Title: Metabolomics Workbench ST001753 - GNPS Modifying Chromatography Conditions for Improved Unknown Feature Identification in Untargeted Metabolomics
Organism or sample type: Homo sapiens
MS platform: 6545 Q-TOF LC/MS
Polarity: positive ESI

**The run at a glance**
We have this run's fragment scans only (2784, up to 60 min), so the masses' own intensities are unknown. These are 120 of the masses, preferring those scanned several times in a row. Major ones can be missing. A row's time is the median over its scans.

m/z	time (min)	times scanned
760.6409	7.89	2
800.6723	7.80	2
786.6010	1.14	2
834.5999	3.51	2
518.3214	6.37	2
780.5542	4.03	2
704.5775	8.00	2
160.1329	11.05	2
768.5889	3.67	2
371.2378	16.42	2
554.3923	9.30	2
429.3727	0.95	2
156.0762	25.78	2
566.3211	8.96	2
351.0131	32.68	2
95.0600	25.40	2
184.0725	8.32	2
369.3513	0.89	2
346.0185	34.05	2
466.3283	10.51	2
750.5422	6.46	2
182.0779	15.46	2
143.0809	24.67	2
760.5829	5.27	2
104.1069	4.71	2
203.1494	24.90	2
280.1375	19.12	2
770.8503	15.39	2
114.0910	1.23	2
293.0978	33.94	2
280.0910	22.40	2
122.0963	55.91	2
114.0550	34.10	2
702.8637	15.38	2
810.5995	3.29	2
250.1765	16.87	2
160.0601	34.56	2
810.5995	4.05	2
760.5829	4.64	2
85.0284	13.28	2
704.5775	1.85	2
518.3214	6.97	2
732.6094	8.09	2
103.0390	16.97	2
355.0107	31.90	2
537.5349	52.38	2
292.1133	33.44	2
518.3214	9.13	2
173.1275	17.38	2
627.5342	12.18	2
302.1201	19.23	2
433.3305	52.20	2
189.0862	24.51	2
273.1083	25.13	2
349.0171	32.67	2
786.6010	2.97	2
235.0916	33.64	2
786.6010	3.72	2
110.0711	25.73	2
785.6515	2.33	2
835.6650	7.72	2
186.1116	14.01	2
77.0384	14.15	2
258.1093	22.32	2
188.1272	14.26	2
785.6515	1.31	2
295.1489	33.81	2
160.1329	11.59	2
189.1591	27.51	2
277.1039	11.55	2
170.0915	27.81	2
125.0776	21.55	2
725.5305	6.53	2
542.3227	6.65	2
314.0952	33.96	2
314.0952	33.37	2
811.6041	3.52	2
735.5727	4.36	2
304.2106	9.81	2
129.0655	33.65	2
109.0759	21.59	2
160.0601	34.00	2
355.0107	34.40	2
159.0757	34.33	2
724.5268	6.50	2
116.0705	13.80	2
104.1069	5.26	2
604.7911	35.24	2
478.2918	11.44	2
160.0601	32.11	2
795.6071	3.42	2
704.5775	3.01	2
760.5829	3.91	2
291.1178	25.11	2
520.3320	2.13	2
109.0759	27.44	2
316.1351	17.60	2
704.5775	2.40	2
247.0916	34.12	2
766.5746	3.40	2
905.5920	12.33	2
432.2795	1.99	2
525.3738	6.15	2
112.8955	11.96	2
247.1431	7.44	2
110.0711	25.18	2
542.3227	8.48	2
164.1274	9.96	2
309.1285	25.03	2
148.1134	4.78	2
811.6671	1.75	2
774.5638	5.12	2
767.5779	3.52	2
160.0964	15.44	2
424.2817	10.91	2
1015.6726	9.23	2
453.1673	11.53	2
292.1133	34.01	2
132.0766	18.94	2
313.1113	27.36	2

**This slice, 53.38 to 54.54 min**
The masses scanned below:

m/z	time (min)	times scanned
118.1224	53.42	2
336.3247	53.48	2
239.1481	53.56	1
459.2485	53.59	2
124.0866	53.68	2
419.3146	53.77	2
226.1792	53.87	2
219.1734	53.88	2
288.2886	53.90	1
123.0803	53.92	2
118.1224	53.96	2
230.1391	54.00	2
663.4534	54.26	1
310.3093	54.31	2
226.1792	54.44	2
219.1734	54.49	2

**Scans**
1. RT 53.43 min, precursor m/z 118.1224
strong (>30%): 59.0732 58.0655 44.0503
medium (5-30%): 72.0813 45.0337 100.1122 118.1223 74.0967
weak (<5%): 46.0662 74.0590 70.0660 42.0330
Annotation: Likely N,N-Diethylethanolamine, CCN(CC)CCO (C6H15NO, [M+H]+). Class: Organonitrogen compounds.
Assigned peaks: 118.1223: C6H16NO+ (precursor); 100.1122: C6H14N+ (loss of H2O); 74.0967: C4H12N+ (loss of C2H4O); 72.0813: C4H10N+ (loss of C2H6O); 58.0655: C3H8N+ (loss of C3H8O); 45.0337: C2H5O+ (loss of C4H11N); 44.0503: C2H6N+ (loss of C4H10O)
Ranked candidates for C6H15NO [M+H]+: N,N-Diethylethanolamine, CCN(CC)CCO (80%); something else (20%)

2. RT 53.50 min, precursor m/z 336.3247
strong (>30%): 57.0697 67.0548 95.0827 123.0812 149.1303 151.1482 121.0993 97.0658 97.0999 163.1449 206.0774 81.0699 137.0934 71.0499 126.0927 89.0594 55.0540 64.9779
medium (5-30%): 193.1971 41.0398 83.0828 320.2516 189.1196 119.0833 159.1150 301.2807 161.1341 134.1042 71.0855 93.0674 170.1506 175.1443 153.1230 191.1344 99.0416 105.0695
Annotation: Best ion formula, uncertain: C22H42NO+.

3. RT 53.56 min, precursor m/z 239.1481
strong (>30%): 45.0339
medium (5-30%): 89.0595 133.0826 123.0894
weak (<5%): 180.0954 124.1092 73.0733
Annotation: Tentatively pentaethylene glycol, OCCOCCOCCOCCOCCO (C10H22O6, [M+H]+). Class: Organooxygen compounds.
Assigned peaks: 89.0595: C4H9O2+; 45.0339: C2H5O+
Ranked candidates for C10H22O6 [M+H]+: pentaethylene glycol, OCCOCCOCCOCCOCCO (66%); something else (34%)

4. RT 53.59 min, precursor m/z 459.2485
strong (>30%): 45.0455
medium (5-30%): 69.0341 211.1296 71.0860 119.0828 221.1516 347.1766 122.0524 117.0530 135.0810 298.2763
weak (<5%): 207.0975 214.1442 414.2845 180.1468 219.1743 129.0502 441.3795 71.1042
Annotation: Low-mass fragments fit 135.0810 C9H11O+, 71.0860 C5H11+, 69.0341 C4H5O+. Formula: undetermined. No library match.

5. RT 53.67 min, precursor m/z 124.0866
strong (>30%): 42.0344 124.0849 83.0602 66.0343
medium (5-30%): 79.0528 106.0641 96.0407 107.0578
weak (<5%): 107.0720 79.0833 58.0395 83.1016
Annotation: Candidate ion formulas, none certain: C6H10N3+ 0.92. If C6H10N3+: assigned ions: 83.0602 C4H7N2+, 66.0343 C4H4N+, 42.0344 C2H4N+. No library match.

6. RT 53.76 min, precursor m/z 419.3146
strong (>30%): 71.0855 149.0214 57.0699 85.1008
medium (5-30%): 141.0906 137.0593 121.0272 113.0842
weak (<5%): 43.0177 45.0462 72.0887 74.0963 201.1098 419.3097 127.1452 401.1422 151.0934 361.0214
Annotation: Low-mass fragments fit 85.1008 C6H13+, 71.0855 C5H11+, 57.0699 C4H9+. Formula: undetermined. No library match.

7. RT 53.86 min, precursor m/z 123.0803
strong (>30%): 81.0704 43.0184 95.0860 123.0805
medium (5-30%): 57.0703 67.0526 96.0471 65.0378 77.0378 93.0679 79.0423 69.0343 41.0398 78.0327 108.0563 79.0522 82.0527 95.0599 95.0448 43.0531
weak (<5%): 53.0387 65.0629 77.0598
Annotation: Ion C8H11O+, likely [M+H]+ of C8H10O; structure open.
Assigned peaks: 123.0805: C8H11O+ (precursor); 108.0563: C7H8O+•; 95.0860: C7H11+ (loss of CO); 81.0704: C6H9+ (loss of C2H2O); 77.0378: C6H5+ (loss of C2H6O); 69.0343: C4H5O+ (loss of C4H6); 65.0378: C5H5+ (loss of C3H6O); 57.0703: C4H9+ (loss of C4H2O); 53.0387: C4H5+ (loss of C4H6O); 43.0531: C3H7+ (loss of C5H4O); 43.0184: C2H3O+ (loss of C6H8)
Ranked candidates for C8H10O [M+H]+: bicyclo[4.2.0]oct-4-en-7-one, O=C1CC2CCC=CC12 (29%); bicyclo[4.2.0]oct-2-en-7-one, O=C1CC2C=CCCC12 (10%); 4-methylbicyclo[3.2.0]hept-3-en-6-one, CC1=CCC2CC(=O)C12 (5%); something else (56%)

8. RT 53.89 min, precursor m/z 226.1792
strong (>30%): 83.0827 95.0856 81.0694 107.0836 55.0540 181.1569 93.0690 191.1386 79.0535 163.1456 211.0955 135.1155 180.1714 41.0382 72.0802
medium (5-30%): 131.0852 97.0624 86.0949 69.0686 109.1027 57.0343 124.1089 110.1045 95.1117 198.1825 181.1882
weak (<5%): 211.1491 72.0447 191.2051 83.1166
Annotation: Ion formula C13H24NO2+; adduct and structure open.
Assigned peaks: 135.1155: C10H15+ (loss of C3H9NO2); 131.0852: C10H11+; 95.0856: C7H11+; 93.0690: C7H9+; 81.0694: C6H9+; 79.0535: C6H7+; 72.0802: C4H10N+; 57.0343: C3H5O+; 55.0540: C4H7+; 41.0382: C3H5+

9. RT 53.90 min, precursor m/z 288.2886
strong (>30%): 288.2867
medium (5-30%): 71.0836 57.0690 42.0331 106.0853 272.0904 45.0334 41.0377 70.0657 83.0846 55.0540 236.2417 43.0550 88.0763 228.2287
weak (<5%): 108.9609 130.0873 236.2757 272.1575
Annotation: Low-mass fragments fit 106.0853 C4H12NO2+, 88.0763 C4H10NO+, 83.0846 C6H11+, 70.0657 C4H8N+, 57.0690 C4H9+, 55.0540 C4H7+, 45.0334 C2H5O+, 43.0550 C3H7+, 42.0331 C2H4N+, 41.0377 C3H5+. Commonly read as 70.0657 (proline immonium), though other structures fit. Formula: undetermined. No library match.

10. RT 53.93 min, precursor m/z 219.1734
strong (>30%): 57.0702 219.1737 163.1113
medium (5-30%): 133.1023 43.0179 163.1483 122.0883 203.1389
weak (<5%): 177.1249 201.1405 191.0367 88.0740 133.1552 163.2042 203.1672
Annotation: Ion C15H23O+, likely [M+H]+ of C15H22O; structure open.
Assigned peaks: 219.1737: C15H23O+ (precursor); 163.1483: C12H19+ (loss of C3H4O); 163.1113: C11H15O+ (loss of C4H8); 57.0702: C4H9+; 43.0179: C2H3O+
Ranked candidates for C15H22O [M+H]+: 3,5-Di-tert-butylbenzaldehyde, CC(C)(C)c1cc(C=O)cc(C(C)(C)C)c1 (13%); something else (87%)

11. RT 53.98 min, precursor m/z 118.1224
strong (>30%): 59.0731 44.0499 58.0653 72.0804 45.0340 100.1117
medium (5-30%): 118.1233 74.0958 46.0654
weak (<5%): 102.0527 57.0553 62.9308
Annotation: Likely N,N-Diethylethanolamine, CCN(CC)CCO (C6H15NO, [M+H]+). Class: Organonitrogen compounds.
Assigned peaks: 118.1233: C6H16NO+ (precursor); 100.1117: C6H14N+ (loss of H2O); 74.0958: C4H12N+ (loss of C2H4O); 72.0804: C4H10N+ (loss of C2H6O); 58.0653: C3H8N+ (loss of C3H8O); 46.0654: C2H8N+ (loss of C4H8O); 45.0340: C2H5O+ (loss of C4H11N); 44.0499: C2H6N+ (loss of C4H10O)
Ranked candidates for C6H15NO [M+H]+: N,N-Diethylethanolamine, CCN(CC)CCO (80%); something else (20%)

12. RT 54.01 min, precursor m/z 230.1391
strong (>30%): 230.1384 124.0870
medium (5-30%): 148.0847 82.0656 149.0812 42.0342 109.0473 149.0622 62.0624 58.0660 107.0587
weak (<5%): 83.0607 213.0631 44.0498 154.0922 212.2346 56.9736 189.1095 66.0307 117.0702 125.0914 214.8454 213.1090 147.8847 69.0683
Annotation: Best ion formula, uncertain: C12H16N5+. The call may need more than this one scan.
Assigned peaks: 230.1384: C12H16N5+ (precursor); 149.0812: C7H9N4+ (loss of C5H7N); 124.0870: C6H10N3+; 83.0607: C4H7N2+; 82.0656: C5H8N+; 58.0660: C3H8N+; 44.0498: C2H6N+; 42.0342: C2H4N+

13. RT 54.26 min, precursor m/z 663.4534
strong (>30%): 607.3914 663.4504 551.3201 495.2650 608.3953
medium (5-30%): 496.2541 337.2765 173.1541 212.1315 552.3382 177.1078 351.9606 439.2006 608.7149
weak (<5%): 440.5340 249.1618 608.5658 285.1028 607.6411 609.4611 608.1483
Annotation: Likely Tris(2,4-di-tert-butylphenyl)phosphate, CC(C)(C)c1ccc(OP(=O)(Oc2ccc(C(C)(C)C)cc2C(C)(C)C)Oc2ccc(C(C)(C)C)cc2C(C)(C)C)c(C(C)(C)C)c1 or a close isomer (C42H63O4P, [M+H]+). Class: Organic phosphoric acids and derivatives.
Assigned peaks: 663.4504: C42H64O4P+ (precursor); 607.3914: C38H56O4P+ (loss of C4H8); 552.3382: C34H49O4P+•; 495.2650: C30H40O4P+; 439.2006: C26H32O4P+
Ranked candidates for C42H63O4P [M+H]+: Tris(2,4-di-tert-butylphenyl)phosphate, CC(C)(C)c1ccc(OP(=O)(Oc2ccc(C(C)(C)C)cc2C(C)(C)C)Oc2ccc(C(C)(C)C)cc2C(C)(C)C)c(C(C)(C)C)c1 (42%); something else (58%)

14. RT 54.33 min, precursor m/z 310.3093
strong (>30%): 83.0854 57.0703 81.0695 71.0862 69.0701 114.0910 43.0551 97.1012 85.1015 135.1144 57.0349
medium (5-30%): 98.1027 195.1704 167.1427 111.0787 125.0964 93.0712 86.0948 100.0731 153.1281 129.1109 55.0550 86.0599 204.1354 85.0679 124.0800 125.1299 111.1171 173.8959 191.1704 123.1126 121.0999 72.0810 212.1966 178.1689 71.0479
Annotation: Probably FA 20:1 amide, C20H39NO, as [M+H]+.
Assigned peaks: 167.1427: C11H19O+; 153.1281: C10H17O+; 125.0964: C8H13O+; 121.0999: C9H13+; 114.0910: C6H12NO+; 111.1171: C8H15+; 97.1012: C7H13+; 86.0599: C4H8NO+; 85.1015: C6H13+; 83.0854: C6H11+; 81.0695: C6H9+; 72.0810: C4H10N+; 71.0862: C5H11+; 71.0479: C4H7O+; 69.0701: C5H9+; 57.0703: C4H9+; 55.0550: C4H7+; 43.0551: C3H7+

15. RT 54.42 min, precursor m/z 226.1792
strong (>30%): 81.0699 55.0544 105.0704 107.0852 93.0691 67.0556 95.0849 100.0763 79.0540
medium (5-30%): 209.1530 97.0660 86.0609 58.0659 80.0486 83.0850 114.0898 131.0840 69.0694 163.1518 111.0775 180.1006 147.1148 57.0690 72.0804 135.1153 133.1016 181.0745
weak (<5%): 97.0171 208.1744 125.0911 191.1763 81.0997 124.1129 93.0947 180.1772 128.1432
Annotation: Ion formula C13H24NO2+; adduct and structure open.
Assigned peaks: 209.1530: C13H21O2+ (loss of NH3); 133.1016: C10H13+; 107.0852: C8H11+; 105.0704: C8H9+; 100.0763: C5H10NO+; 95.0849: C7H11+; 93.0691: C7H9+; 86.0609: C4H8NO+; 83.0850: C6H11+; 81.0699: C6H9+; 80.0486: C5H6N+; 79.0540: C6H7+; 72.0804: C4H10N+; 69.0694: C5H9+; 58.0659: C3H8N+; 57.0690: C4H9+; 55.0544: C4H7+

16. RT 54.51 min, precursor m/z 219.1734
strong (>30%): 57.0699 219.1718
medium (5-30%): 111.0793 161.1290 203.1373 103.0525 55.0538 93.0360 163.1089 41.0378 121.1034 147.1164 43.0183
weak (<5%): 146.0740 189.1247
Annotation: Ion formula C15H23O+; adduct and structure open.
Assigned peaks: 219.1718: C15H23O+ (precursor); 147.1164: C11H15+ (loss of C4H8O); 111.0793: C7H11O+; 57.0699: C4H9+; 55.0538: C4H7+; 43.0183: C2H3O+; 41.0378: C3H5+
Ranked candidates for C15H22O [M+H]+: C=C1C=C(C(C)(C)C)C(=O)C(C(C)(C)C)=C1 (8%); 3,5-Di-tert-butylbenzaldehyde, CC(C)(C)c1cc(C=O)cc(C(C)(C)C)c1 (5%); something else (87%)

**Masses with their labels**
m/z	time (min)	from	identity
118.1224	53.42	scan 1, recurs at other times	likely N,N-Diethylethanolamine, C6H15NO [M+H]+, usually a lab contaminant (perhaps background, or a peak's tail)
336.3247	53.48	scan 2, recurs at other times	tentatively C22H42NO+ (perhaps background, or a peak's tail)
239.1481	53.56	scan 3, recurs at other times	tentatively pentaethylene glycol, C10H22O6 [M+H]+, usually a lab contaminant (perhaps background, or a peak's tail)
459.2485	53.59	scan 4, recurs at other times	unlabelled (perhaps background, or a peak's tail)
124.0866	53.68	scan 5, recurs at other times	unlabelled (perhaps background, or a peak's tail)
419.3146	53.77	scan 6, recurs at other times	unlabelled (perhaps background, or a peak's tail)
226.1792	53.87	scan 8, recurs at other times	C13H24NO2+ (perhaps background, or a peak's tail)
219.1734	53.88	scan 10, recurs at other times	probably C15H22O [M+H]+ (perhaps background, or a peak's tail)
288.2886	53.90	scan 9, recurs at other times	unlabelled (perhaps background, or a peak's tail)
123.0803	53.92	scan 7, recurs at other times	probably C8H10O [M+H]+ (perhaps background, or a peak's tail)
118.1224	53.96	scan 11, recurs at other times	likely N,N-Diethylethanolamine, C6H15NO [M+H]+, usually a lab contaminant (perhaps background, or a peak's tail)
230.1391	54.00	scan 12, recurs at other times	tentatively C12H16N5+ (perhaps background, or a peak's tail)
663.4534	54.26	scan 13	likely Tris(2,4-di-tert-butylphenyl)phosphate or an isomer, C42H63O4P [M+H]+, usually a lab contaminant
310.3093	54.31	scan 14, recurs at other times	likely FA 20:1 amide, C20H39NO [M+H]+ (perhaps background, or a peak's tail)
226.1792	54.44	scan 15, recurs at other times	C13H24NO2+ (perhaps background, or a peak's tail)
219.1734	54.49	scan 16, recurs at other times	C15H23O+ (perhaps background, or a peak's tail)